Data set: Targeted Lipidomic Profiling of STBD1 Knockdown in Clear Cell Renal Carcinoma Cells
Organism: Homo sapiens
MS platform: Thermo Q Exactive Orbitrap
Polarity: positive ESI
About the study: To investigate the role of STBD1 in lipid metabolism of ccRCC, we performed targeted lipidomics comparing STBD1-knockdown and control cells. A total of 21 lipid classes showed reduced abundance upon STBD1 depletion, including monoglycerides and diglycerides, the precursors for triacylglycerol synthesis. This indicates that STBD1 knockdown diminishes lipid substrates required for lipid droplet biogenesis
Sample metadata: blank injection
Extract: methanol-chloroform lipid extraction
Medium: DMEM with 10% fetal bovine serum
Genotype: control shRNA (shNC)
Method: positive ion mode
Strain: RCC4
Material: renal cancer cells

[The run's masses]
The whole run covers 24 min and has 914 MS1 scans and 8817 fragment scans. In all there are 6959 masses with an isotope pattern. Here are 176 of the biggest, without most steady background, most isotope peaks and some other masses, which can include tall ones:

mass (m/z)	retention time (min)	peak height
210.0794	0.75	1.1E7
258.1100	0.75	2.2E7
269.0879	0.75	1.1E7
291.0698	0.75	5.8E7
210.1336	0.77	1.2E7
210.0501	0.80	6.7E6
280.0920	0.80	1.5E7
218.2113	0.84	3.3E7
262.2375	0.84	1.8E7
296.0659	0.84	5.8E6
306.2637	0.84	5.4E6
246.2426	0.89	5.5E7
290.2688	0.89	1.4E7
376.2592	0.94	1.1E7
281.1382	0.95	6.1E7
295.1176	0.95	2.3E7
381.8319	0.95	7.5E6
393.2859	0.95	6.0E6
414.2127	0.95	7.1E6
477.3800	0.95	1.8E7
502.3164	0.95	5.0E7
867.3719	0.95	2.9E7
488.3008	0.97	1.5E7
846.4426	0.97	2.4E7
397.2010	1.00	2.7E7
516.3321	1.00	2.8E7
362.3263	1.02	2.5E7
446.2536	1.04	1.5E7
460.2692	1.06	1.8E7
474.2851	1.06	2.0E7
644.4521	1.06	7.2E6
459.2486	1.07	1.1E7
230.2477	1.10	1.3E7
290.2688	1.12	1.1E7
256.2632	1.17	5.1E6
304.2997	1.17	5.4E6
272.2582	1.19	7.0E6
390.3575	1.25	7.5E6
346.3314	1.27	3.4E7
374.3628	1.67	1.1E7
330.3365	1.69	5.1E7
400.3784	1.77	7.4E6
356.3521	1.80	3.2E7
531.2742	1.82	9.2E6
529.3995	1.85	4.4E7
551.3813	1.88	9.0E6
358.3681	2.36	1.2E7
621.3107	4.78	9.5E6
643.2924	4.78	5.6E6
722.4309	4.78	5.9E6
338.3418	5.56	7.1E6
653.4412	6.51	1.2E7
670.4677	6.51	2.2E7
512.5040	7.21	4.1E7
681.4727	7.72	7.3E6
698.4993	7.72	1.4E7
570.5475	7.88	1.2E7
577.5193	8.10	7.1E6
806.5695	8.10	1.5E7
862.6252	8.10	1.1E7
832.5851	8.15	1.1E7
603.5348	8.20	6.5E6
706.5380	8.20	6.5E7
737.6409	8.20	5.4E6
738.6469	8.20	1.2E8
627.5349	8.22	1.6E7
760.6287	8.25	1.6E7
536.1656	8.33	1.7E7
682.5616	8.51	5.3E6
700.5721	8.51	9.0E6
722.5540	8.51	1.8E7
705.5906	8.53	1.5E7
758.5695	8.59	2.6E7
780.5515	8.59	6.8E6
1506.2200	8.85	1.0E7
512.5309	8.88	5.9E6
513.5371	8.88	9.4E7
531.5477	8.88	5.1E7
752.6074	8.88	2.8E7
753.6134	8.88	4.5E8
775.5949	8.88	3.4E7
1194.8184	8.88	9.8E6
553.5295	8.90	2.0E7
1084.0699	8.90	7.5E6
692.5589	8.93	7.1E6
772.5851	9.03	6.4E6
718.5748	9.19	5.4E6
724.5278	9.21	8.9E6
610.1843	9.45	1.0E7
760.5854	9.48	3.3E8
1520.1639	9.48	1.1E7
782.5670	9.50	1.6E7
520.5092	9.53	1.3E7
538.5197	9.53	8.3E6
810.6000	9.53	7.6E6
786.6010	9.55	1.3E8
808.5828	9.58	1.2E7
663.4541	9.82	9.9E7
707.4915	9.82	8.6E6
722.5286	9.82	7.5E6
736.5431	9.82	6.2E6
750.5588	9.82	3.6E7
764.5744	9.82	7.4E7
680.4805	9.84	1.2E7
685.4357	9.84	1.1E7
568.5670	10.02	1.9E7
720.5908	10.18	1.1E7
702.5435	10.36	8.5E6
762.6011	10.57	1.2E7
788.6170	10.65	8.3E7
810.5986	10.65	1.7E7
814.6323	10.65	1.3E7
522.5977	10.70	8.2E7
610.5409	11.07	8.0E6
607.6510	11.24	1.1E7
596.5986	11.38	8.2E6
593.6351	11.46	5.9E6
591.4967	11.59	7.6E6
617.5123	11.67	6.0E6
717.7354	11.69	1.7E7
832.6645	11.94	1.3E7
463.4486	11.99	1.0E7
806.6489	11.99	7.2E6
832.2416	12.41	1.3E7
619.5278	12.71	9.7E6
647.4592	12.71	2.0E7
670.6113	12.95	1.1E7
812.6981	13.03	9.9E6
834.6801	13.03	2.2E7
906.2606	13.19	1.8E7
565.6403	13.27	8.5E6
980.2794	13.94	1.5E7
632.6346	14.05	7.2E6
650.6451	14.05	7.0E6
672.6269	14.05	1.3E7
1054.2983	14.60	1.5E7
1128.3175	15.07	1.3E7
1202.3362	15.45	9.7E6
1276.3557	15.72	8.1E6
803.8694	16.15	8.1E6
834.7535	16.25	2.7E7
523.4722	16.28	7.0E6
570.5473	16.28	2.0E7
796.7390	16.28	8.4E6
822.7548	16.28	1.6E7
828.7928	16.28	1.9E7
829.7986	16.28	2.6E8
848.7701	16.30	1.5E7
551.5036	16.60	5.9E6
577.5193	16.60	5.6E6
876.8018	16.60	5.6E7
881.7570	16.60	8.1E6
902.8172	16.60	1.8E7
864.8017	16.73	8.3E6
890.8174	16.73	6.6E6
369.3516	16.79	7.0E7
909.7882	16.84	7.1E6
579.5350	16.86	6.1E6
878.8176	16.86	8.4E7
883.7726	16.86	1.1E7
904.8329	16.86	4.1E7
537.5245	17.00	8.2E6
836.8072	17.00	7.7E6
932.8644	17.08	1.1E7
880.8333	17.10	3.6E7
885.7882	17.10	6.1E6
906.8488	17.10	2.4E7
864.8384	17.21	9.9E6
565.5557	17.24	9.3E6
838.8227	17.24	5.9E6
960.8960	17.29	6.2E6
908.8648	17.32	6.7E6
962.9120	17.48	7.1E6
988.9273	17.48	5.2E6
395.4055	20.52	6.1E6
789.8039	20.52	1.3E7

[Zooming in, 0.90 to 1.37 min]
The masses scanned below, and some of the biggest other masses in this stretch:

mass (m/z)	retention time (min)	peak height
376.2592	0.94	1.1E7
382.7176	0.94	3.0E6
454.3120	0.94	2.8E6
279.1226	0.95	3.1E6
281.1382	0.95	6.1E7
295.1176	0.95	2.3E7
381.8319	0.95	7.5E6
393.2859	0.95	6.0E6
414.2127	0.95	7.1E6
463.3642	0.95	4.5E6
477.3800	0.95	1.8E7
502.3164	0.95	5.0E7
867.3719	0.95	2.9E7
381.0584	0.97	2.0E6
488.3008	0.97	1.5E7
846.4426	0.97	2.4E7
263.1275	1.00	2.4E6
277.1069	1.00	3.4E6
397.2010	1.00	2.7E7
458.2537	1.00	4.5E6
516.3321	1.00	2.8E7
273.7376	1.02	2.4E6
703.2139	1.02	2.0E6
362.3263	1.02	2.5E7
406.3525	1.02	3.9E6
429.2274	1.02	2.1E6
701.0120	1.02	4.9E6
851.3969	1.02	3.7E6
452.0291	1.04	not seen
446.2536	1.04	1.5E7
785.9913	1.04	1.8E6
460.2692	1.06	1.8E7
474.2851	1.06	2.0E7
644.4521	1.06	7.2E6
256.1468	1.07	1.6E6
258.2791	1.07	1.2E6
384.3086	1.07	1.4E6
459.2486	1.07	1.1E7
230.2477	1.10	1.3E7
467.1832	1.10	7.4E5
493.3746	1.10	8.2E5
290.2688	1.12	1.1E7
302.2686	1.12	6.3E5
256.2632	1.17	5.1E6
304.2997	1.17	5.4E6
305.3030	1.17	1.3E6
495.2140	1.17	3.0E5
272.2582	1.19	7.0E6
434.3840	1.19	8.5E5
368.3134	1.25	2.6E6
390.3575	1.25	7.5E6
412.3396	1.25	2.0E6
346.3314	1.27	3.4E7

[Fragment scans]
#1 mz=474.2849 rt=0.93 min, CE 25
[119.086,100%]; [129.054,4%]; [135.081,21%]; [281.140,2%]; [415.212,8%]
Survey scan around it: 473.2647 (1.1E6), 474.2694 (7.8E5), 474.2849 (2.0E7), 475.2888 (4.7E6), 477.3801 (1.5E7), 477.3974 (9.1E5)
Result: Ion formula C27H40NO6+; adduct and structure open.
Assigned peaks:
- m/z 119.086 C9H11+
- m/z 135.081 C9H11O+

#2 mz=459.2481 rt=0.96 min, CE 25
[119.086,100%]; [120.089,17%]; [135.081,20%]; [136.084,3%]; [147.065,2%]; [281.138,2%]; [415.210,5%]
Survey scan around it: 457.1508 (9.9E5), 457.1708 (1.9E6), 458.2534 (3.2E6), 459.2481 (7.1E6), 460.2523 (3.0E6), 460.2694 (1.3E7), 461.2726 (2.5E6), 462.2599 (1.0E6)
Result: Fragments with one fitting formula: 135.081 C9H11O+, 119.086 C9H11+.

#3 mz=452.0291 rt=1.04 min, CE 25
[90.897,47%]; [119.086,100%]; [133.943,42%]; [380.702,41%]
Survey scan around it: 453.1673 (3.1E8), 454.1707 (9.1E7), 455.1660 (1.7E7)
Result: Reads as inorganic or metal-containing ion.

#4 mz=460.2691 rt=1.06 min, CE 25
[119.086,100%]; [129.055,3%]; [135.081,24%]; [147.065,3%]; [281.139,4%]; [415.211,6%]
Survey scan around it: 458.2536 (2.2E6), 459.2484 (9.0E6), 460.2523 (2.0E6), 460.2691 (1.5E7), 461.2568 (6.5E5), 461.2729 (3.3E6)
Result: Fragments with one fitting formula: 135.081 C9H11O+, 119.086 C9H11+.

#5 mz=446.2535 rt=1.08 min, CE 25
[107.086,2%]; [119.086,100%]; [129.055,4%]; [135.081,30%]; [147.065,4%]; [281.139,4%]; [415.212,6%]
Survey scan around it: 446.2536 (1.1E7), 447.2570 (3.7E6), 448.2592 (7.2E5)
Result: Likely formula C25H32O6 ([M+NH4]+, ion C25H36NO6+).
Assigned peaks:
- m/z 119.086 C9H11+
- m/z 135.081 C9H11O+
Chance of each structure for C25H32O6 [M+NH4]+:
- Cc1ccc(C2OC(C(O)CO)C3OC(c4ccc(C)c(C)c4)OC(C)C3O2)cc1C (13%)
- Cc1ccc(C2OC3COC(c4ccc(C(C)C)cc4)OC3C(C(O)CO)O2)cc1C (9%)
- Cc1ccc(C2OCC3OC(c4ccc(C(C)C)cc4)OC(C(O)CO)C3O2)cc1C (5%)
- something else (73%)

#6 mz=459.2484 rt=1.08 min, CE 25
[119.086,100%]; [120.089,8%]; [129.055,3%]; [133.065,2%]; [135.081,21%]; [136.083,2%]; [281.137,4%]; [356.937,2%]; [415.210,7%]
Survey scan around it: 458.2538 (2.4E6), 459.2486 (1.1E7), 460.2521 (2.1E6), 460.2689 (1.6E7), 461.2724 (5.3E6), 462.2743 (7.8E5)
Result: Tentative formulas, best first: C21H41NaO7P+, score 0.79. The first would be C21H41O7P as [M+Na]+. Under C21H41NaO7P+: fragment formulas: 135.081 C9H11O+, 119.086 C9H11+.

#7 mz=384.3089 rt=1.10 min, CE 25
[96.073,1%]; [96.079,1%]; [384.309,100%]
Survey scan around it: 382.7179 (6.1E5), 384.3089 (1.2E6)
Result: Ion formula C20H43NNaO4+; adduct and structure open. Another ion of the same compound would help confirm this.

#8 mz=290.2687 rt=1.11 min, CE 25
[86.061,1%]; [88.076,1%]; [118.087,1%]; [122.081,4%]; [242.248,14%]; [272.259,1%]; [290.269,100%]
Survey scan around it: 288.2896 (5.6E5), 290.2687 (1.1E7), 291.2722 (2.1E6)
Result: Likely formula C16H35NO3 ([M+H]+, ion C16H36NO3+).

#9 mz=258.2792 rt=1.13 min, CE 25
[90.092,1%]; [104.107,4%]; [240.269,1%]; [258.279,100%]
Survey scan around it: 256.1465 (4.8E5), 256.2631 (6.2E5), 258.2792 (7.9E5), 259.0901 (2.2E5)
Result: Ion formula C16H36NO+; adduct and structure open.
Assigned peaks:
- m/z 90.092 C4H12NO+ (C12H24 lost)
- m/z 104.107 C5H14NO+ (C11H22 lost)
- m/z 240.269 C16H34N+ (H2O lost)
- m/z 258.279 C16H36NO+ (precursor)

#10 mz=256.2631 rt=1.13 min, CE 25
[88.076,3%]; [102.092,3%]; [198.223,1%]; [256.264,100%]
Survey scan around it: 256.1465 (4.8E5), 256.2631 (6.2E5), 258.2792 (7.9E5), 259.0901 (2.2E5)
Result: Likely formula C16H33NO ([M+H]+, ion C16H34NO+).
Assigned peaks:
- m/z 88.076 C4H10NO+ (C12H24 lost)
- m/z 102.092 C5H12NO+ (C11H22 lost)
- m/z 198.223 C13H28N+ (C3H6O lost)
- m/z 256.264 C16H34NO+ (precursor)
Chance of each structure for C16H33NO [M+H]+:
- Palmitamide, CCCCCCCCCCCCCCCC(N)=O (34%)
- N-tetradecylacetamide, CCCCCCCCCCCCCCNC(C)=O (6%)
- something else (60%)

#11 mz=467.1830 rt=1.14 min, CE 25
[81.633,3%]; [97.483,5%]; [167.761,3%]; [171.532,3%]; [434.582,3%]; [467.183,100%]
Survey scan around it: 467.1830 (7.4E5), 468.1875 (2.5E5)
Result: Comes out with scan 5, and together they fit one molecule, C25H32O6, as [M+NH4]+ there and [M+K]+ here. That would make the ion C25H32KO6+.

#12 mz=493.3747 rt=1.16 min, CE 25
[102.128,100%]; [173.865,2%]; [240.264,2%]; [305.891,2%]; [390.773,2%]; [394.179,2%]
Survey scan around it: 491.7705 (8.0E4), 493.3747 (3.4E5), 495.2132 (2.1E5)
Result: Fragments with one fitting formula: 102.128 C6H16N+. Tentative formulas, best first: C27H49N4O4+, score 0.10.

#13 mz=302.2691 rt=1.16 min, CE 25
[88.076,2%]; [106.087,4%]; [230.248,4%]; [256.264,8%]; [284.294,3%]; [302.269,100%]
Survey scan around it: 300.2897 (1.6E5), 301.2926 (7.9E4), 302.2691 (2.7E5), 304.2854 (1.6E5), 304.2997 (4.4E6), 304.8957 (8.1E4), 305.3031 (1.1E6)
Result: Tentatively CCCCCCCCCCCCCNC(C(=O)O)C(C)O or a related isomer (C17H35NO3, [M+H]+).
Assigned peaks:
- m/z 88.076 C4H10NO+
- m/z 106.087 C4H12NO2+ (C13H24O lost)
- m/z 230.248 C14H32NO+ (C3H4O2 lost)
- m/z 256.264 C16H34NO+ (CH2O2 lost)
- m/z 302.269 C17H36NO3+ (precursor)
Chance of each structure for C17H35NO3 [M+H]+:
- CCCCCCCCCCCCCNC(C(=O)O)C(C)O (37%)
- 3-hydroxy-2-(tetradecylamino)propanoic acid, CCCCCCCCCCCCCCNC(CO)C(=O)O (9%)
- something else (54%)

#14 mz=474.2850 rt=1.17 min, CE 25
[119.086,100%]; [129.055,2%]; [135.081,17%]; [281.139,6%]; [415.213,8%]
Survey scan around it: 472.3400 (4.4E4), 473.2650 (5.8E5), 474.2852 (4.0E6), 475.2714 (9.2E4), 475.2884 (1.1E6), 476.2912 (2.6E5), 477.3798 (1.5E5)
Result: Ion formula C27H40NO6+; adduct and structure open.
Assigned peaks:
- m/z 119.086 C9H11+
- m/z 135.081 C9H11O+
- m/z 415.213 C24H31O6+ (C3H9N lost)

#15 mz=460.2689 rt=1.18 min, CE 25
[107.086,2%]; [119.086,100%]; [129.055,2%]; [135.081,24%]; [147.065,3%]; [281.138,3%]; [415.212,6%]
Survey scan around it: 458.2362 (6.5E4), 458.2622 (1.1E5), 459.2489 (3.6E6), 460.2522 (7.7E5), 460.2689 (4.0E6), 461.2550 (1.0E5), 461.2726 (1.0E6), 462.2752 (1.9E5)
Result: Fragments with one fitting formula: 135.081 C9H11O+, 119.086 C9H11+.

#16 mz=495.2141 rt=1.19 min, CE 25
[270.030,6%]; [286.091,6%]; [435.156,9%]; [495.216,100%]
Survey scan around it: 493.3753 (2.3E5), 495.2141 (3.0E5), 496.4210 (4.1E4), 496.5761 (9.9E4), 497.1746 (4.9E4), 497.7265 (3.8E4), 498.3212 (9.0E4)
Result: Tentative composition C27H36KO6+. Another ion of the same compound would help confirm this.

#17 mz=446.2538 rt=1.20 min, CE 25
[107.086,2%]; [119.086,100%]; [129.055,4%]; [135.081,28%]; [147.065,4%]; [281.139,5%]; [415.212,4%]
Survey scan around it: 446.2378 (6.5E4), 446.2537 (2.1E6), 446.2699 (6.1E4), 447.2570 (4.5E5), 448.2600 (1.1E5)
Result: Likely formula C25H32O6 ([M+NH4]+, ion C25H36NO6+).
Assigned peaks:
- m/z 119.086 C9H11+
- m/z 129.055 C6H9O3+
- m/z 135.081 C9H11O+
Chance of each structure for C25H32O6 [M+NH4]+:
- Cc1ccc(C2OC(C(O)CO)C3OC(c4ccc(C)c(C)c4)OC(C)C3O2)cc1C (13%)
- Cc1ccc(C2OC3COC(c4ccc(C(C)C)cc4)OC3C(C(O)CO)O2)cc1C (9%)
- Cc1ccc(C2OCC3OC(c4ccc(C(C)C)cc4)OC(C(O)CO)C3O2)cc1C (5%)
- something else (73%)

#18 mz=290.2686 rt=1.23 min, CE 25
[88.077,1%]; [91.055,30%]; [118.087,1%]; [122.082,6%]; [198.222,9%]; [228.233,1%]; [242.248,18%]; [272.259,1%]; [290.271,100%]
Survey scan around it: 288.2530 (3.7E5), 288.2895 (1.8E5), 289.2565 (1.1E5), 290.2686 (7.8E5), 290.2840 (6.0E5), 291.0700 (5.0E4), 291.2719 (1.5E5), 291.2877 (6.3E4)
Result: Likely formula C16H35NO3 ([M+H]+, ion C16H36NO3+). Likely class: Organonitrogen compounds. A better scan would help confirm this.
Assigned peaks:
- m/z 91.055 C7H7+
- m/z 122.082 C4H12NO3+ (C12H24 lost)
- m/z 198.222 C13H28N+ (C3H8O3 lost)
- m/z 228.233 C14H30NO+ (C2H6O2 lost)
- m/z 290.271 C16H36NO3+ (precursor)
Chance of each structure for C16H35NO3 [M+H]+:
- N,N-bis(2-hydroxyethyl)dodecan-1-amine oxide, CCCCCCCCCCCC[N+]([O-])(CCO)CCO (42%)
- something else (58%)

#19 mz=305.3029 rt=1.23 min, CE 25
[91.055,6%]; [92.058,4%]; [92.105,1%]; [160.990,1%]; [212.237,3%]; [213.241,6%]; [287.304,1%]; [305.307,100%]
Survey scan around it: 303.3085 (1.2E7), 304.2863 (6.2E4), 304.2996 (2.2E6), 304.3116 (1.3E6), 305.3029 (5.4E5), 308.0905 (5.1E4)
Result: Ion formula C21H38N+; adduct and structure open. The selected precursor is its M+1 isotope peak.

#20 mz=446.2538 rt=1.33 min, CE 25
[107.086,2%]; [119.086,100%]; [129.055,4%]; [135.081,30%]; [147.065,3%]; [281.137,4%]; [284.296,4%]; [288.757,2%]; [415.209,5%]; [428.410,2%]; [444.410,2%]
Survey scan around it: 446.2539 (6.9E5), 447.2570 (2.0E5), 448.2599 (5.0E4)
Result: Likely formula C25H32O6 ([M+NH4]+, ion C25H36NO6+).
Assigned peaks:
- m/z 119.086 C9H11+
- m/z 129.055 C6H9O3+
- m/z 135.081 C9H11O+
Chance of each structure for C25H32O6 [M+NH4]+:
- Cc1ccc(C2OC(C(O)CO)C3OC(c4ccc(C)c(C)c4)OC(C)C3O2)cc1C (13%)
- Cc1ccc(C2OC3COC(c4ccc(C(C)C)cc4)OC3C(C(O)CO)O2)cc1C (9%)
- Cc1ccc(C2OCC3OC(c4ccc(C(C)C)cc4)OC(C(O)CO)C3O2)cc1C (5%)
- something else (73%)

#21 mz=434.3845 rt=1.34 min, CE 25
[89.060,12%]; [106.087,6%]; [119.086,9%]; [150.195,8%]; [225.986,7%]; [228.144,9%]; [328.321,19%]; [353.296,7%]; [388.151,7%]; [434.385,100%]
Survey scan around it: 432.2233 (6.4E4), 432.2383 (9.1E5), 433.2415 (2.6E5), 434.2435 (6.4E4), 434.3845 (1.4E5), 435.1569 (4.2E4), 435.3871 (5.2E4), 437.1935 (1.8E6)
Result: Ion formula C24H52NO5+; adduct and structure open. A better scan would help confirm this.

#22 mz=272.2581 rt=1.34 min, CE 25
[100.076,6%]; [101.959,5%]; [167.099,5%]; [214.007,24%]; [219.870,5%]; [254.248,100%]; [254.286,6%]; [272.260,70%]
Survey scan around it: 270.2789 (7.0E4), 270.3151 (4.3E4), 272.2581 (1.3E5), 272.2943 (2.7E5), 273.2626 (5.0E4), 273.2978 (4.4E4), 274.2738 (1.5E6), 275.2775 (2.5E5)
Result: Tentative composition C16H34NO2+. The spectrum may be mixed.

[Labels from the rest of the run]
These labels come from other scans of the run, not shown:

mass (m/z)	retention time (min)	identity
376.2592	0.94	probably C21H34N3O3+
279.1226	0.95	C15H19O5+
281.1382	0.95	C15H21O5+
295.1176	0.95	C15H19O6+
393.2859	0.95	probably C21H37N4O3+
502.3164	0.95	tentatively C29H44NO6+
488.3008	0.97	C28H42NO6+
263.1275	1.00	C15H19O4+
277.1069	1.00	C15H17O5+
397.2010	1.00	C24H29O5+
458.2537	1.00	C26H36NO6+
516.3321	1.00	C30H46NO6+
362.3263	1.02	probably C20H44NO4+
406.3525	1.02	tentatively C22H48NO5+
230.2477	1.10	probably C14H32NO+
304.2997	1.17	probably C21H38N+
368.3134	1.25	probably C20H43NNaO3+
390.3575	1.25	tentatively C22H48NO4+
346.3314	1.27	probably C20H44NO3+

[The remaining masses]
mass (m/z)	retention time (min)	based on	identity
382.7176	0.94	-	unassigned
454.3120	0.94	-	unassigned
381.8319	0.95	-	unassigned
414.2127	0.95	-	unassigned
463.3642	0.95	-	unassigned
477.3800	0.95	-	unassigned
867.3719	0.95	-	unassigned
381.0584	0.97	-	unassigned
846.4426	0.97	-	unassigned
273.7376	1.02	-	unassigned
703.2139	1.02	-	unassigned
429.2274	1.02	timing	probably [M+H]+ of the molecule that gives 446.2536 (C25H32O6)
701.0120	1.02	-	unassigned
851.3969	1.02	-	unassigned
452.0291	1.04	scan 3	probably an inorganic or metal-containing ion (not in the survey scan, so doubtful)
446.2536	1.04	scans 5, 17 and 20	probably C25H32O6 [M+NH4]+
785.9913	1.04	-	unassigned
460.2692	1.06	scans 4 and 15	unassigned
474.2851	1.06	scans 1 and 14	C27H40NO6+
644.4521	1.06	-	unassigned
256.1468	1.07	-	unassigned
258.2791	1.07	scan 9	C16H36NO+
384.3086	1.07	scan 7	probably C20H43NNaO4+
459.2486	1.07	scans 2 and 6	unassigned
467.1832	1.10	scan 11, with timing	probably [M+K]+ of the molecule that gives 446.2536 (C25H32O6)
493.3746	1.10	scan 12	unassigned
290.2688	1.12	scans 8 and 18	probably C16H35NO3 [M+H]+, in a PEG-type series, so probably a contaminant
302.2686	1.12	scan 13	tentatively CCCCCCCCCCCCCNC(C(=O)O)C(C)O or an isomer, C17H35NO3 [M+H]+
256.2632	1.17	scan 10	probably C16H33NO [M+H]+
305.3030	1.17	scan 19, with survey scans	probably an isotope peak of 304.2997
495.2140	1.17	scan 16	tentatively C27H36KO6+
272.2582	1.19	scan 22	tentatively C16H34NO2+ (the spectrum may be mixed)
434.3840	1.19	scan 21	probably C24H52NO5+
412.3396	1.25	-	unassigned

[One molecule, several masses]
- At 1.04 min, 3 masses probably come from one molecule, C25H32O6: 446.2536 [M+NH4]+, 429.2274 [M+H]+ and 467.1832 [M+K]+.